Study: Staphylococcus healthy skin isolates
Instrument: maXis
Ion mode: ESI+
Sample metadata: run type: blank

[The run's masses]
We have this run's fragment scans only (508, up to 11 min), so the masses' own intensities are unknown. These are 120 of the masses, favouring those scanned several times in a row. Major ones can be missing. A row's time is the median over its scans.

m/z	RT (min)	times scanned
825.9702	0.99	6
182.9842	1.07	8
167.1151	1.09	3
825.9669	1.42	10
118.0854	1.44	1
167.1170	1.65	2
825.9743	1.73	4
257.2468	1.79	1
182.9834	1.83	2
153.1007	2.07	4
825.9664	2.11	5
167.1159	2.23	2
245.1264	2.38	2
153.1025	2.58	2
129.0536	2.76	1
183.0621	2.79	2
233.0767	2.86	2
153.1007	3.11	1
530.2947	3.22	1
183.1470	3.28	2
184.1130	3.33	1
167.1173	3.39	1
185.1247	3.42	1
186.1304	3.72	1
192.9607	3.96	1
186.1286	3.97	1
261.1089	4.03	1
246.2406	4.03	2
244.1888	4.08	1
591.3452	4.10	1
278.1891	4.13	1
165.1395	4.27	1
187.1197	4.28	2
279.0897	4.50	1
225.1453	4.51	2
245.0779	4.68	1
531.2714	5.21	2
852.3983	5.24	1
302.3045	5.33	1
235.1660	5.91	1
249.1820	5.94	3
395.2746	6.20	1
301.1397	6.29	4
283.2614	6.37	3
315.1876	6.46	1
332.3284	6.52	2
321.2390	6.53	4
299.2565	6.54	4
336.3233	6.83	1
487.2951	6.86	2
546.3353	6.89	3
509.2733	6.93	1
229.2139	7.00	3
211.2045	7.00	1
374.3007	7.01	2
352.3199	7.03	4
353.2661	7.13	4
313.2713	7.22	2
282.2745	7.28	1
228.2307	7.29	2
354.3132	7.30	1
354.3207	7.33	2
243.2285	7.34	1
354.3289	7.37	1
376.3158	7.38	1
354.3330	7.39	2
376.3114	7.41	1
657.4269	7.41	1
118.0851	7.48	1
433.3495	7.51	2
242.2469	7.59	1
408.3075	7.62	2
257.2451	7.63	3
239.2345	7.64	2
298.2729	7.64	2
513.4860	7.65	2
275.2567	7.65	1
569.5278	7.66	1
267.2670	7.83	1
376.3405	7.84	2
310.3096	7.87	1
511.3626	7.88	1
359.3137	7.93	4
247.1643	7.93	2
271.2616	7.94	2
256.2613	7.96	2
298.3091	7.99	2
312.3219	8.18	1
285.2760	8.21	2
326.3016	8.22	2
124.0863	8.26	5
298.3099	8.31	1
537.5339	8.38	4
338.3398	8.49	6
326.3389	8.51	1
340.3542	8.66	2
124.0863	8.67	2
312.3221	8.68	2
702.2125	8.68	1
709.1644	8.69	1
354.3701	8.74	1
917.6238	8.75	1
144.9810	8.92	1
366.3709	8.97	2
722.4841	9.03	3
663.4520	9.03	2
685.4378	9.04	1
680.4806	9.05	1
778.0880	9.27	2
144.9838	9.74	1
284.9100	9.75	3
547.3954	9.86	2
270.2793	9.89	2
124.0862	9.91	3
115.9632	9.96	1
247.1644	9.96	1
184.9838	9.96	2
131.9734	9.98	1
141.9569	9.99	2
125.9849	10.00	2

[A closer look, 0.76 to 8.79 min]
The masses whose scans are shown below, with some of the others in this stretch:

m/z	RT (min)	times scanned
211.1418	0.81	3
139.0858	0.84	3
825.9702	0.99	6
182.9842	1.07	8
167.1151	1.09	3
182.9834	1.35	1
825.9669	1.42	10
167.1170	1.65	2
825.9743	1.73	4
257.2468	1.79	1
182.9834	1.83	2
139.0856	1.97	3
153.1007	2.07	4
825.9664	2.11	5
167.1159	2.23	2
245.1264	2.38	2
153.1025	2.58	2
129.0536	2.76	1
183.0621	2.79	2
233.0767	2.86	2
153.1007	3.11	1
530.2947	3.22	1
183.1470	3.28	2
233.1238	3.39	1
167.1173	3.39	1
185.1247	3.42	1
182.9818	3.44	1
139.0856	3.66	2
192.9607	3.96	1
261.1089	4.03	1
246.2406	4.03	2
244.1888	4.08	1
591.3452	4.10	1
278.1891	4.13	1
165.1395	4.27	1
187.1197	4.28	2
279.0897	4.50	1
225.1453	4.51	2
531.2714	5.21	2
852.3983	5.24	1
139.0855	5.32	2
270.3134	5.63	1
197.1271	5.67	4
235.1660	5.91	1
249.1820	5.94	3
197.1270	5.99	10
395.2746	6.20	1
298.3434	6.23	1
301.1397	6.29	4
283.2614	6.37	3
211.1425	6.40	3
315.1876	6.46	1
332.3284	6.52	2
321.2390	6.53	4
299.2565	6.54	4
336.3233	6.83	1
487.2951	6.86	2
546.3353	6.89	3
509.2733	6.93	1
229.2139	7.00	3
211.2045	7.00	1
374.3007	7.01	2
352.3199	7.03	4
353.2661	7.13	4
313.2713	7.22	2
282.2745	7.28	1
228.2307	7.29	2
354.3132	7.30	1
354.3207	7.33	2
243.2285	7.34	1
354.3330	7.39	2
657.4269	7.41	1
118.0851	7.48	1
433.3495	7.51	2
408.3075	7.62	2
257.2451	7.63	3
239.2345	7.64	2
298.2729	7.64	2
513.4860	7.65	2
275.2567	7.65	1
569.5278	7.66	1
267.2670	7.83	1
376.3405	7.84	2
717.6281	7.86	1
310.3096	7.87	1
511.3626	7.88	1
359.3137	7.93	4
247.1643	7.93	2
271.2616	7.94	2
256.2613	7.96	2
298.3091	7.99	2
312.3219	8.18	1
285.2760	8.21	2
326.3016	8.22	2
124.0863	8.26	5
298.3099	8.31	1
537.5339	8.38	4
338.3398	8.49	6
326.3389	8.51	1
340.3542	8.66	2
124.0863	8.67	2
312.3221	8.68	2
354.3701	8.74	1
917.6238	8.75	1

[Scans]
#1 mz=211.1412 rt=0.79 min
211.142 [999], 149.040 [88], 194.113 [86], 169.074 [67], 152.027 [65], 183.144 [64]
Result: Best ion formula, uncertain: C11H19N2O2+. A better scan would help confirm this.

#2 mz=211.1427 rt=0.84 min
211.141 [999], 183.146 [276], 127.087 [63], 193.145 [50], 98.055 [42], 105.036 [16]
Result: Best ion formula, uncertain: C11H19N2O2+.

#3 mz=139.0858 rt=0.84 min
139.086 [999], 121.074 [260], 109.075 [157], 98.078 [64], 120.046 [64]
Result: Composition C7H11N2O+; not identified further. A better scan would help confirm this.

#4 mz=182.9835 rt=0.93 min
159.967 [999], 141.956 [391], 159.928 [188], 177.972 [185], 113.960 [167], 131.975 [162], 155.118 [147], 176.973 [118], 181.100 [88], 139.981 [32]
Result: Likely inorganic or metal-containing ion.

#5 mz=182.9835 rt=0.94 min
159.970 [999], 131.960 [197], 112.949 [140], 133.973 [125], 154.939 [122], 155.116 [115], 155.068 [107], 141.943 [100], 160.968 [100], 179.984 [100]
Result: Likely inorganic or metal-containing ion. A better scan would help confirm this.

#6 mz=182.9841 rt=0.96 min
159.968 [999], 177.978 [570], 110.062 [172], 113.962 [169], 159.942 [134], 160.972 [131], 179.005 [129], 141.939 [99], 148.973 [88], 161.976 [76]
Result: Likely inorganic or metal-containing ion. A better scan would help confirm this.

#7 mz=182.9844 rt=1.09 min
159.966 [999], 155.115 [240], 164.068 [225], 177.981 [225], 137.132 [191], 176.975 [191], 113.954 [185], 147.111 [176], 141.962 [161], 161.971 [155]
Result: Likely inorganic or metal-containing ion. A better scan would help confirm this.

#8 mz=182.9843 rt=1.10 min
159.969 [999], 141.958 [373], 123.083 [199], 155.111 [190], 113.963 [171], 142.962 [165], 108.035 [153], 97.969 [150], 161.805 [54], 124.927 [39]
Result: Likely inorganic or metal-containing ion.

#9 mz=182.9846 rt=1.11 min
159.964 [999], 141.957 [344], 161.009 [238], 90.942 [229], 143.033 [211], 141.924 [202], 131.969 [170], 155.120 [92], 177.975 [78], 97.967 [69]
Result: Likely inorganic or metal-containing ion. A better scan would help confirm this.

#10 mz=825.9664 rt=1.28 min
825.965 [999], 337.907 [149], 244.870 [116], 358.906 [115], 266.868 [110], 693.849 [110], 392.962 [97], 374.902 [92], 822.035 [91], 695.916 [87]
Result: No confident formula. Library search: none.

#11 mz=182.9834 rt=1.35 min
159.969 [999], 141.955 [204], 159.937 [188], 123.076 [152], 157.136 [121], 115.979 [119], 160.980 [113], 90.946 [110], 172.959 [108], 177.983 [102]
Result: Likely inorganic or metal-containing ion.

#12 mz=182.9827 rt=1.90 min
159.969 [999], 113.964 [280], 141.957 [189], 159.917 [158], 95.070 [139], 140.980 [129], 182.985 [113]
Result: Likely inorganic or metal-containing ion.

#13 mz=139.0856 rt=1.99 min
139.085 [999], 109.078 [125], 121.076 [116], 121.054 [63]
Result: Ion C7H11N2O+, likely [M+H]+ of C7H10N2O; structure open.
Annotated peaks:
- 121.076: C7H9N2+ loss of H2O
- 139.085: C7H11N2O+ (precursor)
Candidates for C7H10N2O [M+H]+, with the chance of each:
- 0.37 4,4a,5,8-tetrahydro-2H-pyrido[2,3-d][1,3]oxazine, C1=CNC2=NCOCC2C1
- 0.63 other

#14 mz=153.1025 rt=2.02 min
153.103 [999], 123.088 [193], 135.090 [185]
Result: Best ion formula, uncertain: C8H13N2O+. A better scan would help confirm this.

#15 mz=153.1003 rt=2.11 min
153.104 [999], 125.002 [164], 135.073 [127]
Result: Best ion formula, uncertain: C8H13N2O+. A better scan would help confirm this.

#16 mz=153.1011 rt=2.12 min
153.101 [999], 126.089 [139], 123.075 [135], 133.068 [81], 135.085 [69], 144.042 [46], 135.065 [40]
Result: Best ion formula, uncertain: C8H13N2O+. A better scan would help confirm this.

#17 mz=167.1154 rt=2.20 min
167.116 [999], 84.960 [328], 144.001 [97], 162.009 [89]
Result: Best ion formula, uncertain: C9H15N2O+. A better scan would help confirm this.

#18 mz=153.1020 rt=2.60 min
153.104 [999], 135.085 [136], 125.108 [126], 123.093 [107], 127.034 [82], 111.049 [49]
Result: Best ion formula, uncertain: C8H13N2O+. A better scan would help confirm this.

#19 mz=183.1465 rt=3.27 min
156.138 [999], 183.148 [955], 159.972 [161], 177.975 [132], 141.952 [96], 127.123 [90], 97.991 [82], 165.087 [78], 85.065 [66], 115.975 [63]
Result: Ion C10H19N2O+, likely [M+H]+ of C10H18N2O; structure open. A better scan would help confirm this.
Annotated peaks:
- 85.065: C5H9O+ loss of C5H10N2
- 127.123: C7H15N2+ loss of C3H4O
- 156.138: C9H18NO+ loss of HCN
- 183.148: C10H19N2O+ (precursor)

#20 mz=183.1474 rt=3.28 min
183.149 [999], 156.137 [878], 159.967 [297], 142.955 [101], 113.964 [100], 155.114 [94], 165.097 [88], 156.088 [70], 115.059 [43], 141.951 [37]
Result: Ion C10H19N2O+, likely [M+H]+ of C10H18N2O; structure open.
Annotated peaks:
- 156.137: C9H18NO+ loss of HCN
- 183.149: C10H19N2O+ (precursor)

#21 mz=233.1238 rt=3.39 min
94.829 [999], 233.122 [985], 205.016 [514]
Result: Best ion formula, uncertain: C11H18N2NaO2+. This ion alone may not settle the call.

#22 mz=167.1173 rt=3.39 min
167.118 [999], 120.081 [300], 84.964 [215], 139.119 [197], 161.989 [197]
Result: Best ion formula, uncertain: C9H15N2O+.

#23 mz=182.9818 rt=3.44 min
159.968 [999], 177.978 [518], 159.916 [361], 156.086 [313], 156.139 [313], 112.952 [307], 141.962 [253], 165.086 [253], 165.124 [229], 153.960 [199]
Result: Likely inorganic or metal-containing ion. A better scan would help confirm this.

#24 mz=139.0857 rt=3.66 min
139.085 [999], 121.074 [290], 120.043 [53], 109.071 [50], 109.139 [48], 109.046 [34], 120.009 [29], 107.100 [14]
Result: Ion C7H11N2O+, likely [M+H]+ of C7H10N2O; structure open. A better scan would help confirm this.
Annotated peaks:
- 121.074: C7H9N2+ loss of H2O
- 139.085: C7H11N2O+ (precursor)
Candidates for C7H10N2O [M+H]+, with the chance of each:
- 0.27 2-(3-methylpyrazin-2-yl)ethanol, Cc1nccnc1CCO
- 0.19 2-(6-methylpyrazin-2-yl)ethanol, Cc1cncc(CCO)n1
- 0.04 2-(5-methylpyrazin-2-yl)ethanol, Cc1cnc(CCO)cn1
- 0.03 3-(2-methyl-1H-imidazol-5-yl)prop-2-en-1-ol, Cc1ncc(C=CCO)[nH]1
- 0.47 other

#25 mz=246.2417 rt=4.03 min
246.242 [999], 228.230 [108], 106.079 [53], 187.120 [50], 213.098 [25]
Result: Best ion formula, uncertain: C14H32NO2+.

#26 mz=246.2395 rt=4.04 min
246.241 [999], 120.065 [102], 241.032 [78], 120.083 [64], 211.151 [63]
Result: Best ion formula, uncertain: C14H32NO2+. A better scan would help confirm this.

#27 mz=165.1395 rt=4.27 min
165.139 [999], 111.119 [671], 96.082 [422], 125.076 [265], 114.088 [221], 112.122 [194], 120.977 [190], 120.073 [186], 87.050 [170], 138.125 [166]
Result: Composition C10H17N2+; not identified further. A better scan would help confirm this. Much of the strong signal is not assigned to this ion.

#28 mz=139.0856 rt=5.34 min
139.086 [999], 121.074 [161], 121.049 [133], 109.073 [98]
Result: Composition C7H11N2O+; not identified further. A better scan would help confirm this.

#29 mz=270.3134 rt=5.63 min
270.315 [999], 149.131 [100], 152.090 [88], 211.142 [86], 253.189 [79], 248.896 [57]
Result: Best ion formula, uncertain: C18H40N+.

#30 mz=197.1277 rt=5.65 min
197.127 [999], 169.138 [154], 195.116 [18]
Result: Composition C10H17N2O2+; not identified further. A better scan would help confirm this.

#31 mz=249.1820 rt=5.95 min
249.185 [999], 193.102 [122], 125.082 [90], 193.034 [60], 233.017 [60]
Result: Composition C16H25O2+; not identified further. A better scan would help confirm this.

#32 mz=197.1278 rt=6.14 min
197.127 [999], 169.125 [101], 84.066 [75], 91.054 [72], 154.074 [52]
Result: Best ion formula, uncertain: C10H17N2O2+.
Annotated peaks:
- 91.054: C7H7+
- 197.127: C10H17N2O2+ (precursor)

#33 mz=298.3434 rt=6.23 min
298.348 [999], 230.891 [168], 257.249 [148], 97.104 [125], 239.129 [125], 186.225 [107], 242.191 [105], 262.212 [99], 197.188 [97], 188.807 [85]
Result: Best ion formula, uncertain: C20H44N+. A better scan would help confirm this.

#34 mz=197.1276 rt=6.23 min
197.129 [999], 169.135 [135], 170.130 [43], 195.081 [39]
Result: Best ion formula, uncertain: C10H17N2O2+. A better scan would help confirm this.

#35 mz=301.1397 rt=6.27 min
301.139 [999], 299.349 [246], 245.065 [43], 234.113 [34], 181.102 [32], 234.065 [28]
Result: Best ion formula, uncertain: C16H22NaO4+. A better scan would help confirm this.

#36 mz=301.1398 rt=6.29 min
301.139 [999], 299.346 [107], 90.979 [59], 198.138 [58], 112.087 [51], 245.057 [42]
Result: Best ion formula, uncertain: C16H22NaO4+.
Annotated peaks:
- 90.979: C3NaO2+
- 301.139: C16H22NaO4+ (precursor)
Candidates for C16H22O4 [M+Na]+, with the chance of each:
- 0.11 Dibutyl phthalate, CCCCOC(=O)c1ccccc1C(=O)OCCCC
- 0.89 other

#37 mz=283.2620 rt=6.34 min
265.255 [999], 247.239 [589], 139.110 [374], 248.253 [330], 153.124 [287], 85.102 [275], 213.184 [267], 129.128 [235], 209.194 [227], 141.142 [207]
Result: Ion C18H35O2+, likely [M+H]+ of C18H34O2; structure open.

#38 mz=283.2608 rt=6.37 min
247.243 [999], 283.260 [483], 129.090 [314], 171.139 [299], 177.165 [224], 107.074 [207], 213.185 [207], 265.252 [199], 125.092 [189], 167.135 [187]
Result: Ion C18H35O2+, likely [M+H]+ of C18H34O2; structure open.
Annotated peaks:
- 129.090: C7H13O2+
- 171.139: C10H19O2+
- 213.185: C13H25O2+ loss of C5H10
- 247.243: C18H31+ loss of 2 H2O
- 265.252: C18H33O+ loss of H2O
- 283.260: C18H35O2+ (precursor)
Candidates for C18H34O2 [M+H]+, with the chance of each:
- 0.10 5-tetradecyloxolan-2-one, CCCCCCCCCCCCCCC1CCC(=O)O1
- 0.06 15-butyl-oxacyclopentadecan-2-one, CCCCC1CCCCCCCCCCCCC(=O)O1
- 0.04 11-octyl-oxacycloundecan-2-one, CCCCCCCCC1CCCCCCCCC(=O)O1
- 0.04 13-hexyl-oxacyclotridecan-2-one, CCCCCCC1CCCCCCCCCCC(=O)O1
- 0.76 other

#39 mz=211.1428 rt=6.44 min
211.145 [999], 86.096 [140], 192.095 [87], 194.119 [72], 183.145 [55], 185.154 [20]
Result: Ion C11H19N2O2+, likely [M+H]+ of C11H18N2O2; structure open.
Annotated peaks:
- 86.096: C5H12N+
- 194.119: C11H16NO2+ loss of NH3
- 211.145: C11H19N2O2+ (precursor)
Candidates for C11H18N2O2 [M+H]+, with the chance of each:
- 0.36 Cyclo(proline-leucine), CC(C)CC1NC(=O)C2CCCN2C1=O
- 0.64 other

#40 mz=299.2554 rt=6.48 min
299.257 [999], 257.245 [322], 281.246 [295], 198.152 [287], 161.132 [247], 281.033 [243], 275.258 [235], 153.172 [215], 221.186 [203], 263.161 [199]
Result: Composition C18H35O3+; not identified further. A better scan would help confirm this.

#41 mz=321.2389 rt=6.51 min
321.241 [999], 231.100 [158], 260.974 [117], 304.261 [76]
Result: Best ion formula, uncertain: C18H34NaO3+. This ion alone may not settle the call.

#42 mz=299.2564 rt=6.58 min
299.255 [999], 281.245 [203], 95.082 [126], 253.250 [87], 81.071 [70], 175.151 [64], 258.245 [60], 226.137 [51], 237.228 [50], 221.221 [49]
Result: Ion C18H35O3+, likely [M+H]+ of C18H34O3; structure open.

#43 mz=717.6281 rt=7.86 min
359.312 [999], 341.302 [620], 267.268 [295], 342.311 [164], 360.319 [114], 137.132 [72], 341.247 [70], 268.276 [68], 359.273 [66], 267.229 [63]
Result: Ion C42H85O8+, likely [2M+H]+ of C21H42O4; structure open. This ion alone may not settle the call.
Annotated peaks:
- 137.132: C10H17+
- 267.229: C17H31O2+
- 267.268: C18H35O+
- 341.247: C23H33O2+
- 341.302: C21H41O3+
- 359.312: C21H43O4+

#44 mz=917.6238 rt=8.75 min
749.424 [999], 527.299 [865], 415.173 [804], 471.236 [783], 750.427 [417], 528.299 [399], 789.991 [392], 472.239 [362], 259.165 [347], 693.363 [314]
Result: Tentatively CC(C)(C)c1cc(CCC(=O)OCC(CO)(COC(=O)CCc2cc(C(C)(C)C)c(O)c(C(C)(C)C)c2)COC(=O)CCc2cc(C(C)(C)C)c(O)c(C(C)(C)C)c2)cc(C(C)(C)C)c1O (C56H84O10, [M+H]+).
Annotated peaks:
- 527.299: C31H43O7+
- 693.363: C40H53O10+
- 749.424: C44H61O10+
Candidates for C56H84O10 [M+H]+, with the chance of each:
- 0.63 CC(C)(C)c1cc(CCC(=O)OCC(CO)(COC(=O)CCc2cc(C(C)(C)C)c(O)c(C(C)(C)C)c2)COC(=O)CCc2cc(C(C)(C)C)c(O)c(C(C)(C)C)c2)cc(C(C)(C)C)c1O
- 0.37 other

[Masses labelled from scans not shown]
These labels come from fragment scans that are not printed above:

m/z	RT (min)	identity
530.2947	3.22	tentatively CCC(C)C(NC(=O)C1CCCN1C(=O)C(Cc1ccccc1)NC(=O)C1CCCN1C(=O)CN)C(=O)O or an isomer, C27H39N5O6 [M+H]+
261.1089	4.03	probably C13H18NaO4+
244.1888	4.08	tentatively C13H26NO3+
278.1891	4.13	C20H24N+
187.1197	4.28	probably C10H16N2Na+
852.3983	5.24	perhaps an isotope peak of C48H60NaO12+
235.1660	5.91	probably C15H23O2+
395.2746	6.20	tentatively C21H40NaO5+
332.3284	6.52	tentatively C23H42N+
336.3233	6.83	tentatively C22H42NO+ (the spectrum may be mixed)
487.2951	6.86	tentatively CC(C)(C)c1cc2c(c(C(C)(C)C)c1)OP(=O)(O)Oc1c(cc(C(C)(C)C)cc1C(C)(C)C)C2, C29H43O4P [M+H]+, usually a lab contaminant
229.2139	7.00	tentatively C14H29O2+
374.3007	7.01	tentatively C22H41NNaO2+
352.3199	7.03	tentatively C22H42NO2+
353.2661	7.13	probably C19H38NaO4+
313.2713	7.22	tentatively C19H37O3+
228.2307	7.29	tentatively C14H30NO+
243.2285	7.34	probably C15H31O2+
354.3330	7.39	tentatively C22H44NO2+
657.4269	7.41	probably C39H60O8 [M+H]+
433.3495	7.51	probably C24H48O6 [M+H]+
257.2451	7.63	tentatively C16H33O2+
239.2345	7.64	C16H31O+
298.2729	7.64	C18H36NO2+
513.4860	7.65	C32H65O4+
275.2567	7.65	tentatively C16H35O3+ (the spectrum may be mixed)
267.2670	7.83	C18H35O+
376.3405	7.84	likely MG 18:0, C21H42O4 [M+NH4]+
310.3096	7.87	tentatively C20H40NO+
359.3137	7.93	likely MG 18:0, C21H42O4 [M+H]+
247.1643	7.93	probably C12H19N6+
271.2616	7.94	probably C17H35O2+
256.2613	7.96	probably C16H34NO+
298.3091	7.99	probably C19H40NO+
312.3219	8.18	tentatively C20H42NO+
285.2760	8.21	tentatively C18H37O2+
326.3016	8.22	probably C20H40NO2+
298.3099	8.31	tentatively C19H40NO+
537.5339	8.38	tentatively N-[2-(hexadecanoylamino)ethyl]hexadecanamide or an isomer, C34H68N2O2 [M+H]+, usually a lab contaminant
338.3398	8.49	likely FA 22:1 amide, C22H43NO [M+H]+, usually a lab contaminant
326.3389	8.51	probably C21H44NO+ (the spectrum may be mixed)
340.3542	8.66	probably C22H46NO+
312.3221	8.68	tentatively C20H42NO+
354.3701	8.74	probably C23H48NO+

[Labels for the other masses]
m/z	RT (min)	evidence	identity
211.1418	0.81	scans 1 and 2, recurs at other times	tentatively C11H19N2O2+ (perhaps background, or a peak's tail)
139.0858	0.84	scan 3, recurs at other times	probably C7H11N2O+ (perhaps background, or a peak's tail)
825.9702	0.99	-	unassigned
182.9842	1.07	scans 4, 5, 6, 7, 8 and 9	probably an inorganic or metal-containing ion
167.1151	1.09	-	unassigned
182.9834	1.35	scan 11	probably an inorganic or metal-containing ion
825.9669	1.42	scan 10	unassigned
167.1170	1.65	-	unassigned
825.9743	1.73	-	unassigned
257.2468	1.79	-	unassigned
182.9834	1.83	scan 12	probably an inorganic or metal-containing ion
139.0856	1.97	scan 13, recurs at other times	probably C7H10N2O [M+H]+ (perhaps background, or a peak's tail)
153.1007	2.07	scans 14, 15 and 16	tentatively C8H13N2O+
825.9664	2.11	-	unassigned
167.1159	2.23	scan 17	tentatively C9H15N2O+
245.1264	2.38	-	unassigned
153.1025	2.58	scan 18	tentatively C8H13N2O+
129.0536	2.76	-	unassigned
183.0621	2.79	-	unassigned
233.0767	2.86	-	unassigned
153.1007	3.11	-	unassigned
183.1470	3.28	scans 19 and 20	probably C10H18N2O [M+H]+
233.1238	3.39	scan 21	tentatively C11H18N2NaO2+
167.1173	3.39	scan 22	tentatively C9H15N2O+
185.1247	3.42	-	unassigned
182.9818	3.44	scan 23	probably an inorganic or metal-containing ion
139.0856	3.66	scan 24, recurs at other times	probably C7H10N2O [M+H]+ (perhaps background, or a peak's tail)
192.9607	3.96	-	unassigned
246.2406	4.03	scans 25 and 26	tentatively C14H32NO2+
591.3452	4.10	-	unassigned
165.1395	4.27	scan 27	probably C10H17N2+ (the spectrum may be mixed)
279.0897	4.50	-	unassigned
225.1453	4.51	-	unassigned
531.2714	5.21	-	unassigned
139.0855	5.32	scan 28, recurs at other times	probably C7H11N2O+ (perhaps background, or a peak's tail)
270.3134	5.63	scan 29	tentatively C18H40N+
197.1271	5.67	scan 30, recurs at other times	probably C10H17N2O2+ (perhaps background, or a peak's tail)
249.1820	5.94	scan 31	probably C16H25O2+
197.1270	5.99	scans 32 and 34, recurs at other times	tentatively C10H17N2O2+ (perhaps background, or a peak's tail)
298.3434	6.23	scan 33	tentatively C20H44N+
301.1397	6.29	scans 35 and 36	tentatively C16H22NaO4+
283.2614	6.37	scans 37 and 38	probably C18H34O2 [M+H]+
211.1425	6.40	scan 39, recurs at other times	probably C11H18N2O2 [M+H]+ (perhaps background, or a peak's tail)
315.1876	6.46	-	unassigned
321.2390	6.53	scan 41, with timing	probably [M+Na]+ of the molecule that gives 299.2565 (C18H34O3)
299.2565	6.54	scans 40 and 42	probably C18H34O3 [M+H]+
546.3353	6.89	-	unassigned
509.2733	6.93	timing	probably [M+Na]+ of the molecule that gives 487.2951 (C29H43O4P), usually a lab contaminant
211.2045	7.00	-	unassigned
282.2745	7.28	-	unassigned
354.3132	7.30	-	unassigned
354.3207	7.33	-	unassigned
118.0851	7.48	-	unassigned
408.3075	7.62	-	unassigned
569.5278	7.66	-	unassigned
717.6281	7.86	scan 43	probably C21H42O4 [2M+H]+
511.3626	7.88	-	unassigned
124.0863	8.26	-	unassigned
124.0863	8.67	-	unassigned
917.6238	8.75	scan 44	tentatively CC(C)(C)c1cc(CCC(=O)OCC(CO)(COC(=O)CCc2cc(C(C)(C)C)c(O)c(C(C)(C)C)c2)COC(=O)CCc2cc(C(C)(C)C)c(O)c(C(C)(C)C)c2)cc(C(C)(C)C)c1O, C56H84O10 [M+H]+, usually a lab contaminant

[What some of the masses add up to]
- At 6.54 min, 2 masses probably come from one molecule, C18H34O3: 299.2565 [M+H]+ and 321.2390 [M+Na]+.
- At 6.86 min, 2 masses probably come from one molecule, tentatively CC(C)(C)c1cc2c(c(C(C)(C)C)c1)OP(=O)(O)Oc1c(cc(C(C)(C)C)cc1C(C)(C)C)C2 (C29H43O4P), usually a lab contaminant: 487.2951 [M+H]+ and 509.2733 [M+Na]+.